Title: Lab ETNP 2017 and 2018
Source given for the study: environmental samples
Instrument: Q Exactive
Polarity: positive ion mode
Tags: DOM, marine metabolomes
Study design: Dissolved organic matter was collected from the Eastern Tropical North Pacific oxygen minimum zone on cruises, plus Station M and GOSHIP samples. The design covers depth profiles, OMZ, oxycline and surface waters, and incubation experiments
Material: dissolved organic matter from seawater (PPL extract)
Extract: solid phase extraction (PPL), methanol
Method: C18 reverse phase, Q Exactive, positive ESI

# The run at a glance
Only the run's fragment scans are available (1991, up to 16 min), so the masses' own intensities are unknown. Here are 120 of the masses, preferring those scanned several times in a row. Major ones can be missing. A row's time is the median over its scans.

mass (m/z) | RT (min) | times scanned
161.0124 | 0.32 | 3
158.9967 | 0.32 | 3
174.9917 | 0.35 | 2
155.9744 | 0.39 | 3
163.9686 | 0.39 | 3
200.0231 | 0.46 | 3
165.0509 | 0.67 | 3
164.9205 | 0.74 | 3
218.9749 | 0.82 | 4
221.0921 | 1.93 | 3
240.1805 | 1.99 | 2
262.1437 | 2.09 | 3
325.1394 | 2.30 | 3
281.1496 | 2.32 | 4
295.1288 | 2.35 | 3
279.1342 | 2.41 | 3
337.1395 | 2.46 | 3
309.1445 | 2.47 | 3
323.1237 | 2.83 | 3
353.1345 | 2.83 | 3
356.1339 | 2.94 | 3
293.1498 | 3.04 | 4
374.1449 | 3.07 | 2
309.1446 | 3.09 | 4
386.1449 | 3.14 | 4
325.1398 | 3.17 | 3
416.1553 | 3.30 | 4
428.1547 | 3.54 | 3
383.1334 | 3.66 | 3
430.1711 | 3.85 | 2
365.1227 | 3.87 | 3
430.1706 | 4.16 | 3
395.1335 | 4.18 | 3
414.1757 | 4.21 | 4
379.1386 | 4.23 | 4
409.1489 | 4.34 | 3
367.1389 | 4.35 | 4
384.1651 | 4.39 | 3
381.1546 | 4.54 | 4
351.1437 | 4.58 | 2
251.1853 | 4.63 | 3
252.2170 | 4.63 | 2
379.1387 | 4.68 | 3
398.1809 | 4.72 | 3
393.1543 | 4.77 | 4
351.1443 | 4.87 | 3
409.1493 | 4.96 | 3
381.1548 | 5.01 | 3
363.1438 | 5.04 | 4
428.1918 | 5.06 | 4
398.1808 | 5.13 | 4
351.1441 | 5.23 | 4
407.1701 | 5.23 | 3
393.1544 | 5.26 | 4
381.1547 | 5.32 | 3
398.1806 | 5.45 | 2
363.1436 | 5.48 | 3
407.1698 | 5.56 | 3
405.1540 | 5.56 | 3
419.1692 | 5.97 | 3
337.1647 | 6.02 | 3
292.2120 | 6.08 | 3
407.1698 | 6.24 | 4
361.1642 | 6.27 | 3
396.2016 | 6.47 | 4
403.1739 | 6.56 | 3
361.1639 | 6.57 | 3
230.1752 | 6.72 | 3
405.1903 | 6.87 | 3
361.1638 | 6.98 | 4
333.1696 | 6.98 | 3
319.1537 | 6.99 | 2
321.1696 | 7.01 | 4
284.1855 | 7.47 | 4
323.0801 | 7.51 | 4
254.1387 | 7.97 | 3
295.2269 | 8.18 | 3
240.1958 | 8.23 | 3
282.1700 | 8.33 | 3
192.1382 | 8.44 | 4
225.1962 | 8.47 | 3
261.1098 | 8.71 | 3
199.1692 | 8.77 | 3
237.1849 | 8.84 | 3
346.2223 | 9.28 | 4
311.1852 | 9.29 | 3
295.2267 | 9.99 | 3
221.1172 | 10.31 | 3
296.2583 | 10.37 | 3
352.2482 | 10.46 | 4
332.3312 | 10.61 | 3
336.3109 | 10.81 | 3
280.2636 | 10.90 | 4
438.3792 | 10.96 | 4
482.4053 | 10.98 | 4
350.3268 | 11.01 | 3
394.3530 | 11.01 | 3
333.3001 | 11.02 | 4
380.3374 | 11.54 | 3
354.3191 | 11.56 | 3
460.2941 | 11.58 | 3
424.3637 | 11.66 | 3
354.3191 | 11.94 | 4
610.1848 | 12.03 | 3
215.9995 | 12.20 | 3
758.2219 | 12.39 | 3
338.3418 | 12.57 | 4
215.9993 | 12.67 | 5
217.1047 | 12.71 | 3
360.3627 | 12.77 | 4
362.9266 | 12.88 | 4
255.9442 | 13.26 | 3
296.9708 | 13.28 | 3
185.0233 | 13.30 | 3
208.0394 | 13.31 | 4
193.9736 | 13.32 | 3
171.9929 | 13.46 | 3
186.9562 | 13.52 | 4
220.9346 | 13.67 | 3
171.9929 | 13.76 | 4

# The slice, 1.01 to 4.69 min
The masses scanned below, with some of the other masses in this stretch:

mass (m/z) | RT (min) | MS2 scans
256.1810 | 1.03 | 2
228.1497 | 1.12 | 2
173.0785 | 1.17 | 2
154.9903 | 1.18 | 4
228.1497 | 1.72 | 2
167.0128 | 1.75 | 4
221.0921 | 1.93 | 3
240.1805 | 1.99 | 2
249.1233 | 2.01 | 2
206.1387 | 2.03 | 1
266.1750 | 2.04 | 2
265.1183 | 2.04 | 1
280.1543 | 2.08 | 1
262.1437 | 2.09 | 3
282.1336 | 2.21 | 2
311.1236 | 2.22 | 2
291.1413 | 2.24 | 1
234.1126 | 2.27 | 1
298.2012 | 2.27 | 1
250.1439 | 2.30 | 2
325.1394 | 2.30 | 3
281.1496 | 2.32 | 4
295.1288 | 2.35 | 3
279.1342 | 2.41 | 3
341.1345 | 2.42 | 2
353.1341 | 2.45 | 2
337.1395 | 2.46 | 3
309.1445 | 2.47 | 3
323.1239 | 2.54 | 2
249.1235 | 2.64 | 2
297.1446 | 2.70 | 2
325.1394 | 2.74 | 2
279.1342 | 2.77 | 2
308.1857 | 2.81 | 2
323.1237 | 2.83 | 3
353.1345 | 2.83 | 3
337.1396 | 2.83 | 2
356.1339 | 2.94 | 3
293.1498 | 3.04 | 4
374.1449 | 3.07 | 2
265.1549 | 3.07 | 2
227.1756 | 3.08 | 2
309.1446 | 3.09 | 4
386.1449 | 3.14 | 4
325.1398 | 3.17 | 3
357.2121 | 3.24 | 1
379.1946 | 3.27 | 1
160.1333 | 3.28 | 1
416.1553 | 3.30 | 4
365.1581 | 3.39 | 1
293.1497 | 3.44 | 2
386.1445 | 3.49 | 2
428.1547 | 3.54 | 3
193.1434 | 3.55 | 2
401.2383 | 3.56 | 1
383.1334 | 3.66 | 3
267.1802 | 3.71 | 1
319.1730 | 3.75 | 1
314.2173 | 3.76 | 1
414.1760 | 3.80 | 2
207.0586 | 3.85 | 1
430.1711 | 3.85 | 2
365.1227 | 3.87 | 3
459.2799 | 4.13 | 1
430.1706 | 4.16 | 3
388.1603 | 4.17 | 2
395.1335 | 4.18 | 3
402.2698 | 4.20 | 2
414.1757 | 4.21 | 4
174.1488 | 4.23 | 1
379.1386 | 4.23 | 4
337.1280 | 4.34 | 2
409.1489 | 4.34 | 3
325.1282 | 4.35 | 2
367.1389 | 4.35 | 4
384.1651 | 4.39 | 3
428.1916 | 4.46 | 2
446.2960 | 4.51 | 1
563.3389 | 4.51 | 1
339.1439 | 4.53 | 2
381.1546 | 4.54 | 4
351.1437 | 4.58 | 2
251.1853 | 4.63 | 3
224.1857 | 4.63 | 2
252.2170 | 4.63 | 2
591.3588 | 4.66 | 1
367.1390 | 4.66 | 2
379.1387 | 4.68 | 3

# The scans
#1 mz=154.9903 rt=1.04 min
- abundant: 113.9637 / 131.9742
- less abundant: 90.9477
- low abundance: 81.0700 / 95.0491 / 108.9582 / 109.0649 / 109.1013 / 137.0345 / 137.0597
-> Reads as iron adduct ion (FeC4H7N2O+).

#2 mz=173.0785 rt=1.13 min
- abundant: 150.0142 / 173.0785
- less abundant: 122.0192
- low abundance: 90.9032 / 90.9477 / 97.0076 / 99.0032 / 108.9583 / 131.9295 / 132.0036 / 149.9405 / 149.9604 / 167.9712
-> Ion formula probably C6H14NaO4+. A better scan would help confirm this.

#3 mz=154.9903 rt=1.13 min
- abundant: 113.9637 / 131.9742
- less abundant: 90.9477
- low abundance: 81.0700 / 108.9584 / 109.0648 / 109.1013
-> Reads as iron adduct ion (FeC4H7N2O+).

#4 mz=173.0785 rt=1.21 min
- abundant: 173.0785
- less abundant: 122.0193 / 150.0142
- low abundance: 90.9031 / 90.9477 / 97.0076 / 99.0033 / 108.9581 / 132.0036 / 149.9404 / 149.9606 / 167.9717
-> Ion formula probably C6H14NaO4+. A better scan would help confirm this.

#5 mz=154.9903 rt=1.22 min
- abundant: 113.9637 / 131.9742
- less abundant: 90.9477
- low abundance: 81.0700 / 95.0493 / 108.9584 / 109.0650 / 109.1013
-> Reads as iron adduct ion (FeC4H7N2O+).

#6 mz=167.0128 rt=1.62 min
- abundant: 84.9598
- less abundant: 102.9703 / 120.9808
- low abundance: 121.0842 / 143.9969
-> Likely inorganic or metal-containing ion.

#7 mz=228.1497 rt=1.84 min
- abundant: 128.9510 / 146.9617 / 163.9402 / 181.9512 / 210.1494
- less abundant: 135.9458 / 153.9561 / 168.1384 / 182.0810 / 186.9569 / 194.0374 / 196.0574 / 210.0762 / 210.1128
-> Unknown.

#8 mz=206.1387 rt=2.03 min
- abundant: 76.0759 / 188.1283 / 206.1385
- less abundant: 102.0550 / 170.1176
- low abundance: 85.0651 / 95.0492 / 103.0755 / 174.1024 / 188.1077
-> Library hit: Dexpanthenol; C9H19NO4; [M+H]+; CC(C)(CO)C(O)C(=O)NCCCO. Belongs to Lipids and lipid-like molecules > Fatty Acyls.

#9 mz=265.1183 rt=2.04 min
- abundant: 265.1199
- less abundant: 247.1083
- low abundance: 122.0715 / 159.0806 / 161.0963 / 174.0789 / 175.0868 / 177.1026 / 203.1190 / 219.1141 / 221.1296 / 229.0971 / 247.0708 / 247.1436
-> Ion formula C13H17N2O4+; adduct and structure open.

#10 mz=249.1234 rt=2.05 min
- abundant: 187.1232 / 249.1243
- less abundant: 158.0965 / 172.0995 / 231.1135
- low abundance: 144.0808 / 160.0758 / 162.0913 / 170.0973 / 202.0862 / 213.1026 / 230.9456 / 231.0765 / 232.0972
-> Ion formula C13H17N2O3+; adduct and structure open.

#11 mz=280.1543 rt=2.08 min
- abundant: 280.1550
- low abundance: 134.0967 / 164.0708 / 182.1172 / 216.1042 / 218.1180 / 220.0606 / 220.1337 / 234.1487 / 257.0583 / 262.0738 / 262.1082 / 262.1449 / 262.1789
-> Ion formula C15H22NO4+; adduct and structure open.

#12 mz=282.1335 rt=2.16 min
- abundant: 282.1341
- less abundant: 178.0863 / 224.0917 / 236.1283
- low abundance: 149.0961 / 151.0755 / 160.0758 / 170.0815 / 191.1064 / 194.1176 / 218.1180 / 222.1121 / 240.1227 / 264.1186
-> Likely formula C14H19NO5 ([M+H]+, ion C14H20NO5+). Likely class: Carboxylic acids and derivatives.
Ranked candidates for C14H19NO5 [M+H]+: 0.22 CC(=O)C=CC=C(C)C1CNC(C(=O)O)C1CC(=O)O (in silico); 0.78 other

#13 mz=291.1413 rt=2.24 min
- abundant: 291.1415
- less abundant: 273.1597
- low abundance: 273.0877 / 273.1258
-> Ion formula C11H24NaO7+; adduct and structure open. Another ion of the same compound would help confirm this.

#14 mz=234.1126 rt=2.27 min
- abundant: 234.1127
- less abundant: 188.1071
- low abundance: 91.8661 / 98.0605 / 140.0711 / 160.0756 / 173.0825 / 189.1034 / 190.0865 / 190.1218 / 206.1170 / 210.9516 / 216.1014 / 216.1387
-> Ion formula C13H16NO3+; adduct and structure open.

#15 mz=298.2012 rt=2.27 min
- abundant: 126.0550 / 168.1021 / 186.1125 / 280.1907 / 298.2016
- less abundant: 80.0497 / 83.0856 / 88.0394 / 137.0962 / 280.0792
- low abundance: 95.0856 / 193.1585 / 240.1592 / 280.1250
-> Ion formula C16H28NO4+; adduct and structure open.

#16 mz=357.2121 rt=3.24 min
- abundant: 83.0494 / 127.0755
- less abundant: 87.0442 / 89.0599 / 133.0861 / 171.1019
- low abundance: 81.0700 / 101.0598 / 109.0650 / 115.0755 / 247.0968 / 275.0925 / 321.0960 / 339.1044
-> Likely formula C15H32O9 ([M+H]+, ion C15H33O9+). Likely class: Organooxygen compounds.

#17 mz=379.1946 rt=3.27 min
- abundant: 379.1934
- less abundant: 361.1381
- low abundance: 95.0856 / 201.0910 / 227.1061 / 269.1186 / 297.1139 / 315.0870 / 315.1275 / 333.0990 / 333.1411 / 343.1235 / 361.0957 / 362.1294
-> Elutes with scan 16, and the two masses fit one molecule, C15H32O9, as [M+H]+ there and [M+Na]+ here. So this ion is probably C15H32NaO9+.

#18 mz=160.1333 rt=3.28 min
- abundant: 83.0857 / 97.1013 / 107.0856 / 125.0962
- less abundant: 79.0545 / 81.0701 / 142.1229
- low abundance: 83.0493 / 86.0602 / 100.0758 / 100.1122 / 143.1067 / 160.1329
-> Ion formula C8H18NO2+; adduct and structure open.

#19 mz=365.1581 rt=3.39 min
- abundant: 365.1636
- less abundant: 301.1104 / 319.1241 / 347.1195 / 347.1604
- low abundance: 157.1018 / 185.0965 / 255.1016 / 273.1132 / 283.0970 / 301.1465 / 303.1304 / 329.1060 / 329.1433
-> No confident match or formula.

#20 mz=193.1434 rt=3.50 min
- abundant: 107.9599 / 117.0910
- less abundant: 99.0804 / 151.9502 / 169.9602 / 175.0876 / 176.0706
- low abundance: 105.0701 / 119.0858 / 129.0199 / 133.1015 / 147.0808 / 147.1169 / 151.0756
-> Likely formula C9H20O4 ([M+H]+, ion C9H21O4+).

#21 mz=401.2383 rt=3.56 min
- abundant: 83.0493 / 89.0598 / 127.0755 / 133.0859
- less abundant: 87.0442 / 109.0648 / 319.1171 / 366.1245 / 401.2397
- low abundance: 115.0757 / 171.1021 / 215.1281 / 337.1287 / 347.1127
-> Likely formula C17H36O10 ([M+H]+, ion C17H37O10+). A better scan would help confirm this.

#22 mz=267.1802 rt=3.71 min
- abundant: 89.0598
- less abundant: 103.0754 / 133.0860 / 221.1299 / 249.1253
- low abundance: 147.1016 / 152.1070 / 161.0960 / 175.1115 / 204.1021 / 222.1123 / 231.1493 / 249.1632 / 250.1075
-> Likely formula C12H26O6 ([M+H]+, ion C12H27O6+). Likely class: Organooxygen compounds.

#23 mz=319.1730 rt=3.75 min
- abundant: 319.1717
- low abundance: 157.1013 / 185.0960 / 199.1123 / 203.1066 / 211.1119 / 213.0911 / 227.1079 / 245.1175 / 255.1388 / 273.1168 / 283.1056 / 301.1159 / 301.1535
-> Ion formula C13H28NaO7+; adduct and structure open. Another ion of the same compound would help confirm this.

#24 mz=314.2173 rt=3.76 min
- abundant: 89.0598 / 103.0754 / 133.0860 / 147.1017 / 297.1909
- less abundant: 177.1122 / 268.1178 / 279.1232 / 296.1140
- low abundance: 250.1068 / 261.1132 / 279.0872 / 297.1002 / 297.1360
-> Likely formula C13H28O7 ([M+NH4]+, ion C13H32NO7+).
Ranked candidates for C13H28O7 [M+NH4]+: 0.46 hexaethylene glycol monomethyl ether, COCCOCCOCCOCCOCCOCCO; 0.54 other

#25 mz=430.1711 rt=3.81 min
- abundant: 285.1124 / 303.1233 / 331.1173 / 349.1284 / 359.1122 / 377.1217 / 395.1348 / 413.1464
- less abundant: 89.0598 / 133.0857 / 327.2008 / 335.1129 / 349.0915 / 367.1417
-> Likely formula C19H24O10 ([M+NH4]+, ion C19H28NO10+).

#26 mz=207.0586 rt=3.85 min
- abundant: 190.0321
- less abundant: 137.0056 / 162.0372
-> Ion formula C10H11N2OS+; adduct and structure open.

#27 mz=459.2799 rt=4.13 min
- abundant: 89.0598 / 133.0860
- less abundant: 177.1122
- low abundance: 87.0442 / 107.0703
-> Ion formula C20H43O11+; adduct and structure open. Likely class: Organooxygen compounds.

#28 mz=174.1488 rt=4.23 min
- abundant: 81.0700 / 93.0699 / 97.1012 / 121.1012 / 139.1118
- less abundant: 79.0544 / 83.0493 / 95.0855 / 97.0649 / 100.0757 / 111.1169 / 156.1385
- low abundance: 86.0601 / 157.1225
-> Ion formula C9H20NO2+; adduct and structure open. Likely class: Fatty Acyls.

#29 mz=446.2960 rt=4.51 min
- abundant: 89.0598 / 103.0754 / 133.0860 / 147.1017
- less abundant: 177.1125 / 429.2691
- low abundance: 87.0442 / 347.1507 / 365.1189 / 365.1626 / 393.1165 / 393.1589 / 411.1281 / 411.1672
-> Likely formula C19H40O10 ([M+NH4]+, ion C19H44NO10+). Likely class: Organooxygen compounds.
Ranked candidates for C19H40O10 [M+NH4]+: 0.25 nonaethylene glycol monomethyl ether, COCCOCCOCCOCCOCCOCCOCCOCCOCCO; 0.75 other

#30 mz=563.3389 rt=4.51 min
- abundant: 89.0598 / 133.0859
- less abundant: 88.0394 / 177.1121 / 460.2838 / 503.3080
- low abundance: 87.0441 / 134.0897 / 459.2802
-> Likely formula C23H47NO13 ([M+NH4]+, ion C23H51N2O13+).
Ranked candidates for C23H47NO13 [M+NH4]+: 0.21 NC(=O)OCCOCCOCCOCCOCCOCCOCCOCCOCCOCCOCCO (in silico); 0.79 other

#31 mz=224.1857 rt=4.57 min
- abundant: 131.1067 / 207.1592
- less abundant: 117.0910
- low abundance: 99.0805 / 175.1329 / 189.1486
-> Likely formula C10H22O4 ([M+NH4]+, ion C10H26NO4+). Likely class: Organooxygen compounds.
Ranked candidates for C10H22O4 [M+NH4]+: 0.08 COCC(C)OCC(C)OCC(C)O; 0.07 3-[3-(3-methoxypropoxy)propoxy]propan-1-ol, COCCCOCCCOCCCO; 0.07 1-[1-(2-methoxypropoxy)propan-2-yloxy]propan-2-ol, COC(C)COCC(C)OCC(C)O; 0.03 1-[2-(2-methoxypropoxy)propoxy]propan-2-ol, COC(C)COC(C)COCC(C)O; 0.75 other

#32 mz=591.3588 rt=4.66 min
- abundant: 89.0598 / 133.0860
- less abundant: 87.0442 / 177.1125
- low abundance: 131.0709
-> C26H54O14, seen as [M+H]+. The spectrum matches HO-PEG13-OH, C(COCCOCCOCCOCCOCCOCCOCCO)OCCOCCOCCOCCOCCO (MSI level 2).

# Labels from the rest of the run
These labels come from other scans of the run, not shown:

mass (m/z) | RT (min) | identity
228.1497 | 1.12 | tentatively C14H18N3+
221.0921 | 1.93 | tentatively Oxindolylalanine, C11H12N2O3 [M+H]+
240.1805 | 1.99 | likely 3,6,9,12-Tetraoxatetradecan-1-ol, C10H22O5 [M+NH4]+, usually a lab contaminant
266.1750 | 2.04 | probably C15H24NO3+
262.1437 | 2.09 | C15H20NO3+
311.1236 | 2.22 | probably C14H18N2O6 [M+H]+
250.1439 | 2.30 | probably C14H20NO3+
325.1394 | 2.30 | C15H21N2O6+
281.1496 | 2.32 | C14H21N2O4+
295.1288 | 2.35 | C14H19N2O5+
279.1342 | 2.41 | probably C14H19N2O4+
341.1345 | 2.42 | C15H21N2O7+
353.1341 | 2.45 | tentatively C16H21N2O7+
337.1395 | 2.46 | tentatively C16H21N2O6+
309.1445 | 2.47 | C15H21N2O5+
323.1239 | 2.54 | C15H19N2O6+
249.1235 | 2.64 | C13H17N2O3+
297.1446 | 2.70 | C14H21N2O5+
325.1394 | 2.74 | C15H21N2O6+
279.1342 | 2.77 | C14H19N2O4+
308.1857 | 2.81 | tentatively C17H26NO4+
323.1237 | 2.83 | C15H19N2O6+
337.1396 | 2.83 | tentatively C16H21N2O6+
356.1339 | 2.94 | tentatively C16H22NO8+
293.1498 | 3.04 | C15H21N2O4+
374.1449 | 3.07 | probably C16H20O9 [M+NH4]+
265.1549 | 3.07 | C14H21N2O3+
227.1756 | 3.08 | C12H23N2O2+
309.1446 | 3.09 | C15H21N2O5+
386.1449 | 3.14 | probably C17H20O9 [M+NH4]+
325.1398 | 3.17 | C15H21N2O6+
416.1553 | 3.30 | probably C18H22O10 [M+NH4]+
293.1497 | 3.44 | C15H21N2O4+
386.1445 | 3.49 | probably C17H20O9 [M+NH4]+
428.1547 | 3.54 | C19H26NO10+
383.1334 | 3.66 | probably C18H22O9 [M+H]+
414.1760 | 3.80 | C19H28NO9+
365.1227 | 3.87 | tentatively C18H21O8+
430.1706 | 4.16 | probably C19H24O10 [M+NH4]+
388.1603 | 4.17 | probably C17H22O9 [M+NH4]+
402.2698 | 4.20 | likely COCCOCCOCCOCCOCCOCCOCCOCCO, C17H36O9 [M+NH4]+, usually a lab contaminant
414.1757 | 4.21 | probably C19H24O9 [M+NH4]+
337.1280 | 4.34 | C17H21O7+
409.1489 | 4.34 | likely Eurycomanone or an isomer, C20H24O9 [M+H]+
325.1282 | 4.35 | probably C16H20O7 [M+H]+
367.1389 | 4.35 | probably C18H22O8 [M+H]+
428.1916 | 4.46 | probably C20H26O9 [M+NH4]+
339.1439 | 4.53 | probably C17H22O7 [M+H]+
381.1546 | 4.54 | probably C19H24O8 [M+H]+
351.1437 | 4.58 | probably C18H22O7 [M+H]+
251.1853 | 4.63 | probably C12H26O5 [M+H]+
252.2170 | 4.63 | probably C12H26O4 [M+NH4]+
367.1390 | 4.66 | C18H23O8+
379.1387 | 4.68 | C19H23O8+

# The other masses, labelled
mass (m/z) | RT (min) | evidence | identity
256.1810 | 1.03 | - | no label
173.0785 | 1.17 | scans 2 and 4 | tentatively C6H14NaO4+
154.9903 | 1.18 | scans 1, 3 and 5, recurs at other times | probably an iron adduct ion (perhaps background, or a peak's tail)
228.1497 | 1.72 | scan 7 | no label
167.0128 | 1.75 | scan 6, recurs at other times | probably an inorganic or metal-containing ion (perhaps background, or a peak's tail)
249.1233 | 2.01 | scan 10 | C13H17N2O3+
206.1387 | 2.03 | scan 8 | putatively Dexpanthenol, C9H19NO4 [M+H]+
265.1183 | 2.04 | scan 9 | C13H17N2O4+
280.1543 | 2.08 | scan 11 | C15H22NO4+
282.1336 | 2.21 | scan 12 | probably C14H19NO5 [M+H]+
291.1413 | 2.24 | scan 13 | probably C11H24NaO7+
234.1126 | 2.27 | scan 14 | C13H16NO3+
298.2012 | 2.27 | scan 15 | C16H28NO4+
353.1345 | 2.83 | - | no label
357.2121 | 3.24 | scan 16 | probably C15H32O9 [M+H]+
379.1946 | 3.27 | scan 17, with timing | probably [M+Na]+ of the molecule that gives 357.2121 (C15H32O9)
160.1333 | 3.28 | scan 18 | C8H18NO2+
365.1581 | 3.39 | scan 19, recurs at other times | no label (perhaps background, or a peak's tail)
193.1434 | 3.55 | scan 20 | probably C9H20O4 [M+H]+
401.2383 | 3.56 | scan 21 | probably C17H36O10 [M+H]+
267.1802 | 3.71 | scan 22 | probably C12H26O6 [M+H]+
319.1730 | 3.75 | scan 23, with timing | probably [M+Na]+ of the molecule that gives 314.2173 (C13H28O7), in a PEG-type series, so probably a contaminant
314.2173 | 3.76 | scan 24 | probably C13H28O7 [M+NH4]+, in a PEG-type series, so probably a contaminant
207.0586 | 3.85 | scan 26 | C10H11N2OS+
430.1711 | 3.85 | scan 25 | probably C19H24O10 [M+NH4]+
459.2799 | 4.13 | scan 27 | C20H43O11+, in a PEG-type series, so probably a contaminant
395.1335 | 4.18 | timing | probably [M+H-H2O]+ of the molecule that gives 430.1706 (C19H24O10)
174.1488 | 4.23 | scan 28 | C9H20NO2+
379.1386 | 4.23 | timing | probably [M+H-H2O]+ of the molecule that gives 414.1757 (C19H24O9)
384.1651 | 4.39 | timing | probably [M+NH4]+ of the molecule that gives 367.1389 (C18H22O8)
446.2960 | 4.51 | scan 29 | probably C19H40O10 [M+NH4]+, in a PEG-type series, so probably a contaminant
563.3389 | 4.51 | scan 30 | probably C23H47NO13 [M+NH4]+
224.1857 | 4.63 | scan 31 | probably C10H22O4 [M+NH4]+
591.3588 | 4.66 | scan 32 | putatively HO-PEG13-OH, C26H54O14 [M+H]+, usually a lab contaminant

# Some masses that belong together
- At 3.24 min, 2 masses probably come from one molecule, C15H32O9: 357.2121 [M+H]+ and 379.1946 [M+Na]+.
- At 3.76 min, 2 masses probably come from one molecule, C13H28O7, in a PEG-type series, so probably a contaminant: 314.2173 [M+NH4]+ and 319.1730 [M+Na]+.
- At 4.16 min, 2 masses probably come from one molecule, C19H24O10: 430.1706 [M+NH4]+ and 395.1335 [M+H-H2O]+.
- At 4.21 min, 2 masses probably come from one molecule, C19H24O9: 414.1757 [M+NH4]+ and 379.1386 [M+H-H2O]+.
- At 4.35 min, 2 masses probably come from one molecule, C18H22O8: 367.1389 [M+H]+ and 384.1651 [M+NH4]+.